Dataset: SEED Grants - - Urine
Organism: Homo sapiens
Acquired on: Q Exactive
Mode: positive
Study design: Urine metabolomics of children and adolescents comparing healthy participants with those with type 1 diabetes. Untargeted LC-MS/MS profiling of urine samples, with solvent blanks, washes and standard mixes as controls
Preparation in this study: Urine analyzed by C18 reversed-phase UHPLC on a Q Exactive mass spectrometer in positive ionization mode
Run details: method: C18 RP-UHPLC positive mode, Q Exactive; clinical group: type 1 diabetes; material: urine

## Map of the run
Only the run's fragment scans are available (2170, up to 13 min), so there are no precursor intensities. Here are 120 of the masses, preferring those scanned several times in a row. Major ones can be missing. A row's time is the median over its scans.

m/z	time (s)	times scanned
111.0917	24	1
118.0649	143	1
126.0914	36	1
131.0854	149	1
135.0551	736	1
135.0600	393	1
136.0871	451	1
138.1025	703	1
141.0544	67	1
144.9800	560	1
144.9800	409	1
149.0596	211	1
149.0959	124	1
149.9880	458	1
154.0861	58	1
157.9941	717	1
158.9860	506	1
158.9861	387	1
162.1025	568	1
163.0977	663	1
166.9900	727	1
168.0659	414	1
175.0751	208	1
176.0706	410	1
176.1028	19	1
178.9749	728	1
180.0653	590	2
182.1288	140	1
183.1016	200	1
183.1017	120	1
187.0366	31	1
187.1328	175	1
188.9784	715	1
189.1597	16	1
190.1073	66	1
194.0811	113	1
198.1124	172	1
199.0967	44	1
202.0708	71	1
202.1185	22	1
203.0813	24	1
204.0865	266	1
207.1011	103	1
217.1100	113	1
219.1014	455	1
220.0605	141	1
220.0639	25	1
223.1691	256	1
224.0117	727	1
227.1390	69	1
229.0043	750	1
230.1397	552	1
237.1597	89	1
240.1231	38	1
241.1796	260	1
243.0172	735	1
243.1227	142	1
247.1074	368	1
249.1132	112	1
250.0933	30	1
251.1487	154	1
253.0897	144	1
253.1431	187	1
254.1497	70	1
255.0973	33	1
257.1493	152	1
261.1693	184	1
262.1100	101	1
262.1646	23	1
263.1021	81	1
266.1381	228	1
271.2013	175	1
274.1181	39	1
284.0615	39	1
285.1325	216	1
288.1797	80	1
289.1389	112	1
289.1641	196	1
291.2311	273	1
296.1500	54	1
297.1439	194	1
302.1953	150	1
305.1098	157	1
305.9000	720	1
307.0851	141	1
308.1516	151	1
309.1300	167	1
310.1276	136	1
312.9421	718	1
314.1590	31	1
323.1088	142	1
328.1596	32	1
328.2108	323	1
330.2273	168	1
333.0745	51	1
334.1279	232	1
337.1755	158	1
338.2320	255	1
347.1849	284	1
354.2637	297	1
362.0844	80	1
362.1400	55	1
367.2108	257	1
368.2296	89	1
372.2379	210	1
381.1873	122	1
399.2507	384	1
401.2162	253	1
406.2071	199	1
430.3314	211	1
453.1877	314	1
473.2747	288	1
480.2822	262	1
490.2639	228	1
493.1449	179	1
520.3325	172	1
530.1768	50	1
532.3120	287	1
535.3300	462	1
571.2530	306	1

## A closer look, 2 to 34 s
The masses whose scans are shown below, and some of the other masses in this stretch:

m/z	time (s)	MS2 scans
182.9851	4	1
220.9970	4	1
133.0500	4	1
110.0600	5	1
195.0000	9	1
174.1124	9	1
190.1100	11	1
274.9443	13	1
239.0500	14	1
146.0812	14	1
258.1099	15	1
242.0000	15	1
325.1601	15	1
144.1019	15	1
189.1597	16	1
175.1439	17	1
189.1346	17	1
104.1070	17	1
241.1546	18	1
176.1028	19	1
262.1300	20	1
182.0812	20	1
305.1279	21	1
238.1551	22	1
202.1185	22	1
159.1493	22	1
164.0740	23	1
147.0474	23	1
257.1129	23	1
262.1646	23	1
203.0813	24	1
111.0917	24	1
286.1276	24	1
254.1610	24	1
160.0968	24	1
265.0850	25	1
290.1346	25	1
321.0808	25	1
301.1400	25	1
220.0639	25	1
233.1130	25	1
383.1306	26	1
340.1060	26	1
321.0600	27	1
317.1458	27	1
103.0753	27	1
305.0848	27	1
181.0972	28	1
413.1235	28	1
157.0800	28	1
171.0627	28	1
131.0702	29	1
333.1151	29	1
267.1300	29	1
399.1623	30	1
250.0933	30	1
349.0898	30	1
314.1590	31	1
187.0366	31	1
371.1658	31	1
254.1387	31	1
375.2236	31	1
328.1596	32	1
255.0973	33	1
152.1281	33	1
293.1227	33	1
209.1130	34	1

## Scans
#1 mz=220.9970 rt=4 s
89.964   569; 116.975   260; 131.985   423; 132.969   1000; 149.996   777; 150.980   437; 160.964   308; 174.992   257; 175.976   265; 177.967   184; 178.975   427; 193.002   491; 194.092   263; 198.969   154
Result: Likely inorganic or metal-containing ion.

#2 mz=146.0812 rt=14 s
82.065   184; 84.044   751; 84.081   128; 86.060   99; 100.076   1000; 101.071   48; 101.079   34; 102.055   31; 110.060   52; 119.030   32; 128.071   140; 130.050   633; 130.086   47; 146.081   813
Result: Composition C6H12NO3+; not identified further. Class: Carboxylic acids and derivatives. A better scan would help confirm this.
Peaks:
- 82.065 = C5H8N+ (loss of CH2O2 + H2O)
- 84.044 = C4H6NO+ (loss of C2H6O2)
- 84.081 = C5H10N+ (loss of CH2O3)
- 86.060 = C4H8NO+ (loss of C2H4O2)
- 100.076 = C5H10NO+ (loss of CH2O2)
- 110.060 = C6H8NO+ (loss of 2 H2O)
- 128.071 = C6H10NO2+ (loss of H2O)
- 130.050 = C5H8NO3+ (loss of CH4)
- 146.081 = C6H12NO3+ (precursor)

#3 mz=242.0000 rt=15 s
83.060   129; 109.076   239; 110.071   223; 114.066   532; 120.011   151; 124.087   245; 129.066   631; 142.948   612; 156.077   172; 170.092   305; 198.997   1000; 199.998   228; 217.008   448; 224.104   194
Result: No annotation.

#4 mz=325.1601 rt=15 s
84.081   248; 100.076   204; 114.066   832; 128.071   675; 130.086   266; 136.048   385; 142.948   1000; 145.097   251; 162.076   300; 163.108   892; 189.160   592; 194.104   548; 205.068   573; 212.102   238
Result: Mass differences fit C6H10O5 to 163.108, C6H12O6 to 145.097. Fragments with one fitting formula: 163.108 C6H15N2O3+, 145.097 C6H13N2O2+, 130.086 C6H12NO2+, 128.071 C6H10NO2+, 100.076 C5H10NO+, 84.081 C5H10N+.

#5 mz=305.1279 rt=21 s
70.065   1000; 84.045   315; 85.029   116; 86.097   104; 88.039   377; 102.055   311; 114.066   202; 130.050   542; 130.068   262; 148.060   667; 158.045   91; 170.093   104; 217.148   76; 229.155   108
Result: Fragments with one fitting formula: 130.050 C5H8NO3+, 102.055 C4H8NO2+, 88.039 C3H6NO2+, 86.097 C5H12N+, 85.029 C4H5O2+, 84.045 C4H6NO+, 70.065 C4H8N+. Ranked ion formulas (unconfirmed): C11H21N4O4S+, score 0.33.

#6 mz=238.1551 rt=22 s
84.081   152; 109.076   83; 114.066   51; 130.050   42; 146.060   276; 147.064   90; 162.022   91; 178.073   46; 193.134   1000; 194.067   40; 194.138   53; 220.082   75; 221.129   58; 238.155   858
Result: Ion C12H20N3O2+, likely [M+H]+ of C12H19N3O2; structure open.
Peaks:
- 84.081 = C5H10N+ (loss of C7H10N2O2)
- 109.076 = C6H9N2+ (loss of C6H11NO2)
- 114.066 = C4H8N3O+ (loss of C8H12O)
- 146.060 = C9H8NO+
- 193.134 = C11H17N2O+ (loss of CH3NO)
- 221.129 = C12H17N2O2+ (loss of NH3)
- 238.155 = C12H20N3O2+ (precursor)
Chance of each structure for C12H19N3O2 [M+H]+:
- 2-amino-6-(pyridin-2-ylmethylamino)hexanoic acid, NC(CCCCNCc1ccccn1)C(=O)O: 0.43
- other: 0.57

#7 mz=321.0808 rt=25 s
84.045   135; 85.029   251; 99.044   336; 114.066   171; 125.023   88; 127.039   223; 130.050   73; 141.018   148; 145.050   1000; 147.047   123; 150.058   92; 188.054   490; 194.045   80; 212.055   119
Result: Ion formula probably C12H17O10+.
Peaks:
- 85.029 = C4H5O2+
- 99.044 = C5H7O2+
- 125.023 = C6H5O3+ (loss of C6H12O7)
- 127.039 = C6H7O3+ (loss of C6H10O7)
- 141.018 = C6H5O4+ (loss of C6H12O6)
- 145.050 = C6H9O4+ (loss of C6H8O6)

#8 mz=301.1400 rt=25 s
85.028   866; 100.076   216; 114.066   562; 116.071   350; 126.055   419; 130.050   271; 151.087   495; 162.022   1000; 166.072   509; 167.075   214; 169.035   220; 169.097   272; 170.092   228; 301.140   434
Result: Mass differences fit C5H8O4 to 169.097. Fragments with one fitting formula: 170.092 C7H12N3O2+, 130.050 C5H8NO3+, 126.055 C6H8NO2+, 116.071 C5H10NO2+, 100.076 C5H10NO+, 85.028 C4H5O2+. Ranked ion formulas (unconfirmed): C14H17N6O2+, score 0.12.

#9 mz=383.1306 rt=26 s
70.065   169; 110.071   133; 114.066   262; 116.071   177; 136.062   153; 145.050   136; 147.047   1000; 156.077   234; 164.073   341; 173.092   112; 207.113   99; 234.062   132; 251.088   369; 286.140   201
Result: Mass differences fit C5H8O4 to 251.088. Fragments with one fitting formula: 116.071 C5H10NO2+, 70.065 C4H8N+.

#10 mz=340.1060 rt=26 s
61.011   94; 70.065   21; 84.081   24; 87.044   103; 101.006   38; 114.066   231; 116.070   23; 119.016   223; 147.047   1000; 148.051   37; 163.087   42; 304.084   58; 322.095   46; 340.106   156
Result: Ion formula probably C12H22NO8S+.
Peaks:
- 61.011 = C2H5S+
- 87.044 = C4H7O2+
- 119.016 = C4H7O2S+
- 147.047 = C6H11O2S+ (loss of C6H11NO6)
- 304.084 = C12H18NO6S+ (loss of 2 H2O)
- 322.095 = C12H20NO7S+ (loss of H2O)
- 340.106 = C12H22NO8S+ (precursor)

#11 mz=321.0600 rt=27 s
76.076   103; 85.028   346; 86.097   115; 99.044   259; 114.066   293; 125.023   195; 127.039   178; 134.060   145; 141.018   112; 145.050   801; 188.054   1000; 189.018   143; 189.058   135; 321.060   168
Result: Mass differences fit C5H8O4 to 189.018. Fragments with one fitting formula: 127.039 C6H7O3+, 99.044 C5H7O2+, 86.097 C5H12N+, 85.028 C4H5O2+, 76.076 C3H10NO+.

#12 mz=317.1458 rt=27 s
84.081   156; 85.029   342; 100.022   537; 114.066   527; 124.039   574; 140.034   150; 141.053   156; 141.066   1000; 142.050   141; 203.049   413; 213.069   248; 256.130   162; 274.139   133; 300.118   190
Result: Mass differences fit HNCO to 274.139, C8H13NO5 to 114.066. Fragments with one fitting formula: 142.050 C6H8NO3+, 141.066 C6H9N2O2+, 140.034 C6H6NO3+, 124.039 C6H6NO2+, 85.029 C4H5O2+, 84.081 C5H10N+.

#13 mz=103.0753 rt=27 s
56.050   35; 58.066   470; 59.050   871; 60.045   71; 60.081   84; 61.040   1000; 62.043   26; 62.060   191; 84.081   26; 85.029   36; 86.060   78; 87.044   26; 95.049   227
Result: Ion C5H11O2+, likely [M+H]+ of C5H10O2; structure open. Some main peaks are unassigned, so the spectrum may be mixed.

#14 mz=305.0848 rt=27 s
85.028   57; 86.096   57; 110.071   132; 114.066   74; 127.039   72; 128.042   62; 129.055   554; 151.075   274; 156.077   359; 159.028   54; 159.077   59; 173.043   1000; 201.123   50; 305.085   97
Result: Mass differences fit C5H8O4 to 173.043. Fragments with one fitting formula: 159.077 C6H11N2O3+, 127.039 C6H7O3+, 86.096 C5H12N+, 85.028 C4H5O2+.

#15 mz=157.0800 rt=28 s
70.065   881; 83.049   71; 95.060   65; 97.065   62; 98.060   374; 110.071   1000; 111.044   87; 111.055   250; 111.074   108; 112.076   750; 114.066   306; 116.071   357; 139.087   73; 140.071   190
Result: Fragments with one fitting formula: 95.060 C5H7N2+, 70.065 C4H8N+.

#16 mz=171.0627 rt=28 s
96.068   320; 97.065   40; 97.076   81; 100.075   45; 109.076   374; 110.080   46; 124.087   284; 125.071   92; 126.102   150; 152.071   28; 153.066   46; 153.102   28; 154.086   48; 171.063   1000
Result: Ion formula probably C6H12NaO4+.

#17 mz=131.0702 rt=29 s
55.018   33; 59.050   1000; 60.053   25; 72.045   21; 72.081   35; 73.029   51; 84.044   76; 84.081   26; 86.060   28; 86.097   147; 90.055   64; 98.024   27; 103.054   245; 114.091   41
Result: Fragments with one fitting formula: 90.055 C3H8NO2+, 84.044 C4H6NO+, 73.029 C3H5O2+, 59.050 C3H7O+.

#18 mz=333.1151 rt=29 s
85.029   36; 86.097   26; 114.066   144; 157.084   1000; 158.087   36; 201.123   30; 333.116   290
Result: Ion formula probably C12H22NaO9+.
Peaks:
- 157.084 = C6H14NaO3+ (loss of C6H8O6)
- 333.116 = C12H22NaO9+ (precursor)

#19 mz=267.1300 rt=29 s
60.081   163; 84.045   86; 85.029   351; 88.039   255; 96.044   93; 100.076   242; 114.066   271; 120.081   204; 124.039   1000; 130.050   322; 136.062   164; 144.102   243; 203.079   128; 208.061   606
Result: Fragments with one fitting formula: 144.102 C7H14NO2+, 130.050 C5H8NO3+, 96.044 C5H6NO+, 88.039 C3H6NO2+, 85.029 C4H5O2+, 84.045 C4H6NO+, 60.081 C3H10N+.

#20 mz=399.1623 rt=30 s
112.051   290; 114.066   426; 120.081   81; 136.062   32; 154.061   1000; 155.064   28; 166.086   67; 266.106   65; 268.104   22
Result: Fragments with one fitting formula: 120.081 C8H10N+.

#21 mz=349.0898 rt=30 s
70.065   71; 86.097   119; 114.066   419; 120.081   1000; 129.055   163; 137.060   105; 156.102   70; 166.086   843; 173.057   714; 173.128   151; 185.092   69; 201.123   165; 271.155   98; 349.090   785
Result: Mass differences fit C6H8O6 to 173.057. Fragments with one fitting formula: 156.102 C8H14NO2+, 120.081 C8H10N+, 86.097 C5H12N+, 70.065 C4H8N+. Ranked ion formulas (unconfirmed): C11H18N4O7P+, score 0.18.

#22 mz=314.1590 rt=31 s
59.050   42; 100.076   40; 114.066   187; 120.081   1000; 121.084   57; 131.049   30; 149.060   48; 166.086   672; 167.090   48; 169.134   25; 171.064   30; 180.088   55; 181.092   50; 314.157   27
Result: Fragments with one fitting formula: 120.081 C8H10N+. Ranked ion formulas (unconfirmed): C15H24NO6+, score 0.29.

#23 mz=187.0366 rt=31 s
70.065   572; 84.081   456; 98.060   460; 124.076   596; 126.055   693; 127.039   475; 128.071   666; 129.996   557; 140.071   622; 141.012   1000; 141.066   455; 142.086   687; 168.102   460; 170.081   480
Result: Fragments with one fitting formula: 98.060 C5H8NO+, 70.065 C4H8N+.

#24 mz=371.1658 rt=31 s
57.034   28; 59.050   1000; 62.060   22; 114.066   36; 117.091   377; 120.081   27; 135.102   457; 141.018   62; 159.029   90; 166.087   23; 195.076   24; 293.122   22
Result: Fragments with one fitting formula: 135.102 C6H15O3+, 117.091 C6H13O2+, 59.050 C3H7O+. Ranked ion formulas (unconfirmed): C13H27N2O10+, score 0.37.

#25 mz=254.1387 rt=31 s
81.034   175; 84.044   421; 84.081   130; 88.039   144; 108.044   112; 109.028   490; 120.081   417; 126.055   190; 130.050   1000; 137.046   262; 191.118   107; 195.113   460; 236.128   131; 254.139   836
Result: Ion formula probably C13H20NO4+.
Peaks:
- 81.034 = C5H5O+ (loss of C8H15NO3)
- 84.044 = C4H6NO+ (loss of C9H14O3)
- 84.081 = C5H10N+ (loss of C8H10O4)
- 88.039 = C3H6NO2+ (loss of C10H14O2)
- 108.044 = C6H6NO+ (loss of C7H14O3)
- 109.028 = C6H5O2+ (loss of C7H15NO2)
- 120.081 = C8H10N+ (loss of C5H10O4)
- 126.055 = C6H8NO2+ (loss of C7H12O2)
- 130.050 = C5H8NO3+ (loss of C8H12O)
- 236.128 = C13H18NO3+ (loss of H2O)
- 254.139 = C13H20NO4+ (precursor)

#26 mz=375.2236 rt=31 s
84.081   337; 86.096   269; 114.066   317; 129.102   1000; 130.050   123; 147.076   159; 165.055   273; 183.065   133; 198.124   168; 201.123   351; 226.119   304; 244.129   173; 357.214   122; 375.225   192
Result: Tentatively Leu-Lys-Asp, CC(C)CC(N)C(=O)NC(CCCCN)C(=O)NC(CC(=O)O)C(=O)O or a related isomer (C16H30N4O6, [M+H]+).
Peaks:
- 84.081 = C5H10N+
- 86.096 = C5H12N+
- 114.066 = C4H8N3O+
- 129.102 = C6H13N2O+
- 130.050 = C5H8NO3+
- 147.076 = C5H11N2O3+
- 165.055 = C9H9O3+
- 183.065 = C9H11O4+ (loss of C7H20N4O2)
- 198.124 = C9H16N3O2+ (loss of C7H15NO4)
- 201.123 = C9H17N2O3+ (loss of C7H14N2O3)
- 226.119 = C10H16N3O3+ (loss of C6H15NO3)
- 244.129 = C10H18N3O4+ (loss of C6H13NO2)
- 357.214 = C16H29N4O5+ (loss of H2O)
- 375.225 = C16H31N4O6+ (precursor)

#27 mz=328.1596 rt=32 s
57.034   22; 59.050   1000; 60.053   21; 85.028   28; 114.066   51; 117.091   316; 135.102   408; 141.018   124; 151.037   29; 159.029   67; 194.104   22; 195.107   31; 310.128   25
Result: Ranked ion formulas (unconfirmed): C12H26NO9+, score 0.68. If C12H26NO9+: assigned ions: 159.029 C6H7O5+, 141.018 C6H5O4+, 135.102 C6H15O3+, 117.091 C6H13O2+, 59.050 C3H7O+.

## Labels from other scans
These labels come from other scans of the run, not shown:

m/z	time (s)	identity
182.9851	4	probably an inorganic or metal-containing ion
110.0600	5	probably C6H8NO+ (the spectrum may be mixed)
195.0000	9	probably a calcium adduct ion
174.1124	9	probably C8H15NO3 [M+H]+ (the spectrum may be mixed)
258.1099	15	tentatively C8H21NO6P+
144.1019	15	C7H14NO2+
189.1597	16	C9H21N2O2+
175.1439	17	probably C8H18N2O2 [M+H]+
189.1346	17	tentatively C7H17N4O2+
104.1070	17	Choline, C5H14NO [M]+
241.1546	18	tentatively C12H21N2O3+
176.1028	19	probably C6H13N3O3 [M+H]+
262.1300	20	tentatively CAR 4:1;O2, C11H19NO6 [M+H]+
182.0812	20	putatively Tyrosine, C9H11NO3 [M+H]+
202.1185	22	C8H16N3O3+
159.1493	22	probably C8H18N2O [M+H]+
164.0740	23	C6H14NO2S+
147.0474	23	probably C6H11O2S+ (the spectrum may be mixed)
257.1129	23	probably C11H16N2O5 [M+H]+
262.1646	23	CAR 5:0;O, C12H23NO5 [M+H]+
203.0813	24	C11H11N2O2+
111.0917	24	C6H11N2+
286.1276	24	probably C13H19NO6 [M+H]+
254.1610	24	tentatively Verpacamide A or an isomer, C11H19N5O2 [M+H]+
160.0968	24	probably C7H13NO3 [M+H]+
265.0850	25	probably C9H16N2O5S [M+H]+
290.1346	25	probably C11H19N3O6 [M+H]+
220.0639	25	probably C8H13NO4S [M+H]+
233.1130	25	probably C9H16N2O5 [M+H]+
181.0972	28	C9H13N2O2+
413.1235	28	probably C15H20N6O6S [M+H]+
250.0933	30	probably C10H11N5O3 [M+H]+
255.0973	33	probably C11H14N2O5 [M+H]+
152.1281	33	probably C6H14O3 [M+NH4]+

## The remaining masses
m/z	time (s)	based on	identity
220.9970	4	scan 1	probably an inorganic or metal-containing ion
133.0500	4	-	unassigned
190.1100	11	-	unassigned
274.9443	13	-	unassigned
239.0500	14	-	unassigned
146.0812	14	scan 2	probably C6H12NO3+
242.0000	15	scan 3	unassigned
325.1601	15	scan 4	unassigned
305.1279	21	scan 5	unassigned
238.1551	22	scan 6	probably C12H19N3O2 [M+H]+
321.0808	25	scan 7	tentatively C12H17O10+
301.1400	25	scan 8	unassigned
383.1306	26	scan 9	unassigned
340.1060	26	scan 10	tentatively C12H22NO8S+
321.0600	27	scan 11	unassigned
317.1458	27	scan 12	unassigned
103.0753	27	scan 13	probably C5H10O2 [M+H]+ (the spectrum may be mixed)
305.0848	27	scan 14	unassigned
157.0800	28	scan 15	unassigned
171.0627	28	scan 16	tentatively C6H12NaO4+
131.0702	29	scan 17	unassigned
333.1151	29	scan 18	tentatively C12H22NaO9+
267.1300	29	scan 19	unassigned
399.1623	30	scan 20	unassigned
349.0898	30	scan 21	unassigned
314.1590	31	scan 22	unassigned
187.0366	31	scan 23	unassigned
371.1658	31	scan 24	unassigned
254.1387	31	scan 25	tentatively C13H20NO4+
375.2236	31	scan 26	tentatively Leu-Lys-Asp or an isomer, C16H30N4O6 [M+H]+
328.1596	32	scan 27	unassigned
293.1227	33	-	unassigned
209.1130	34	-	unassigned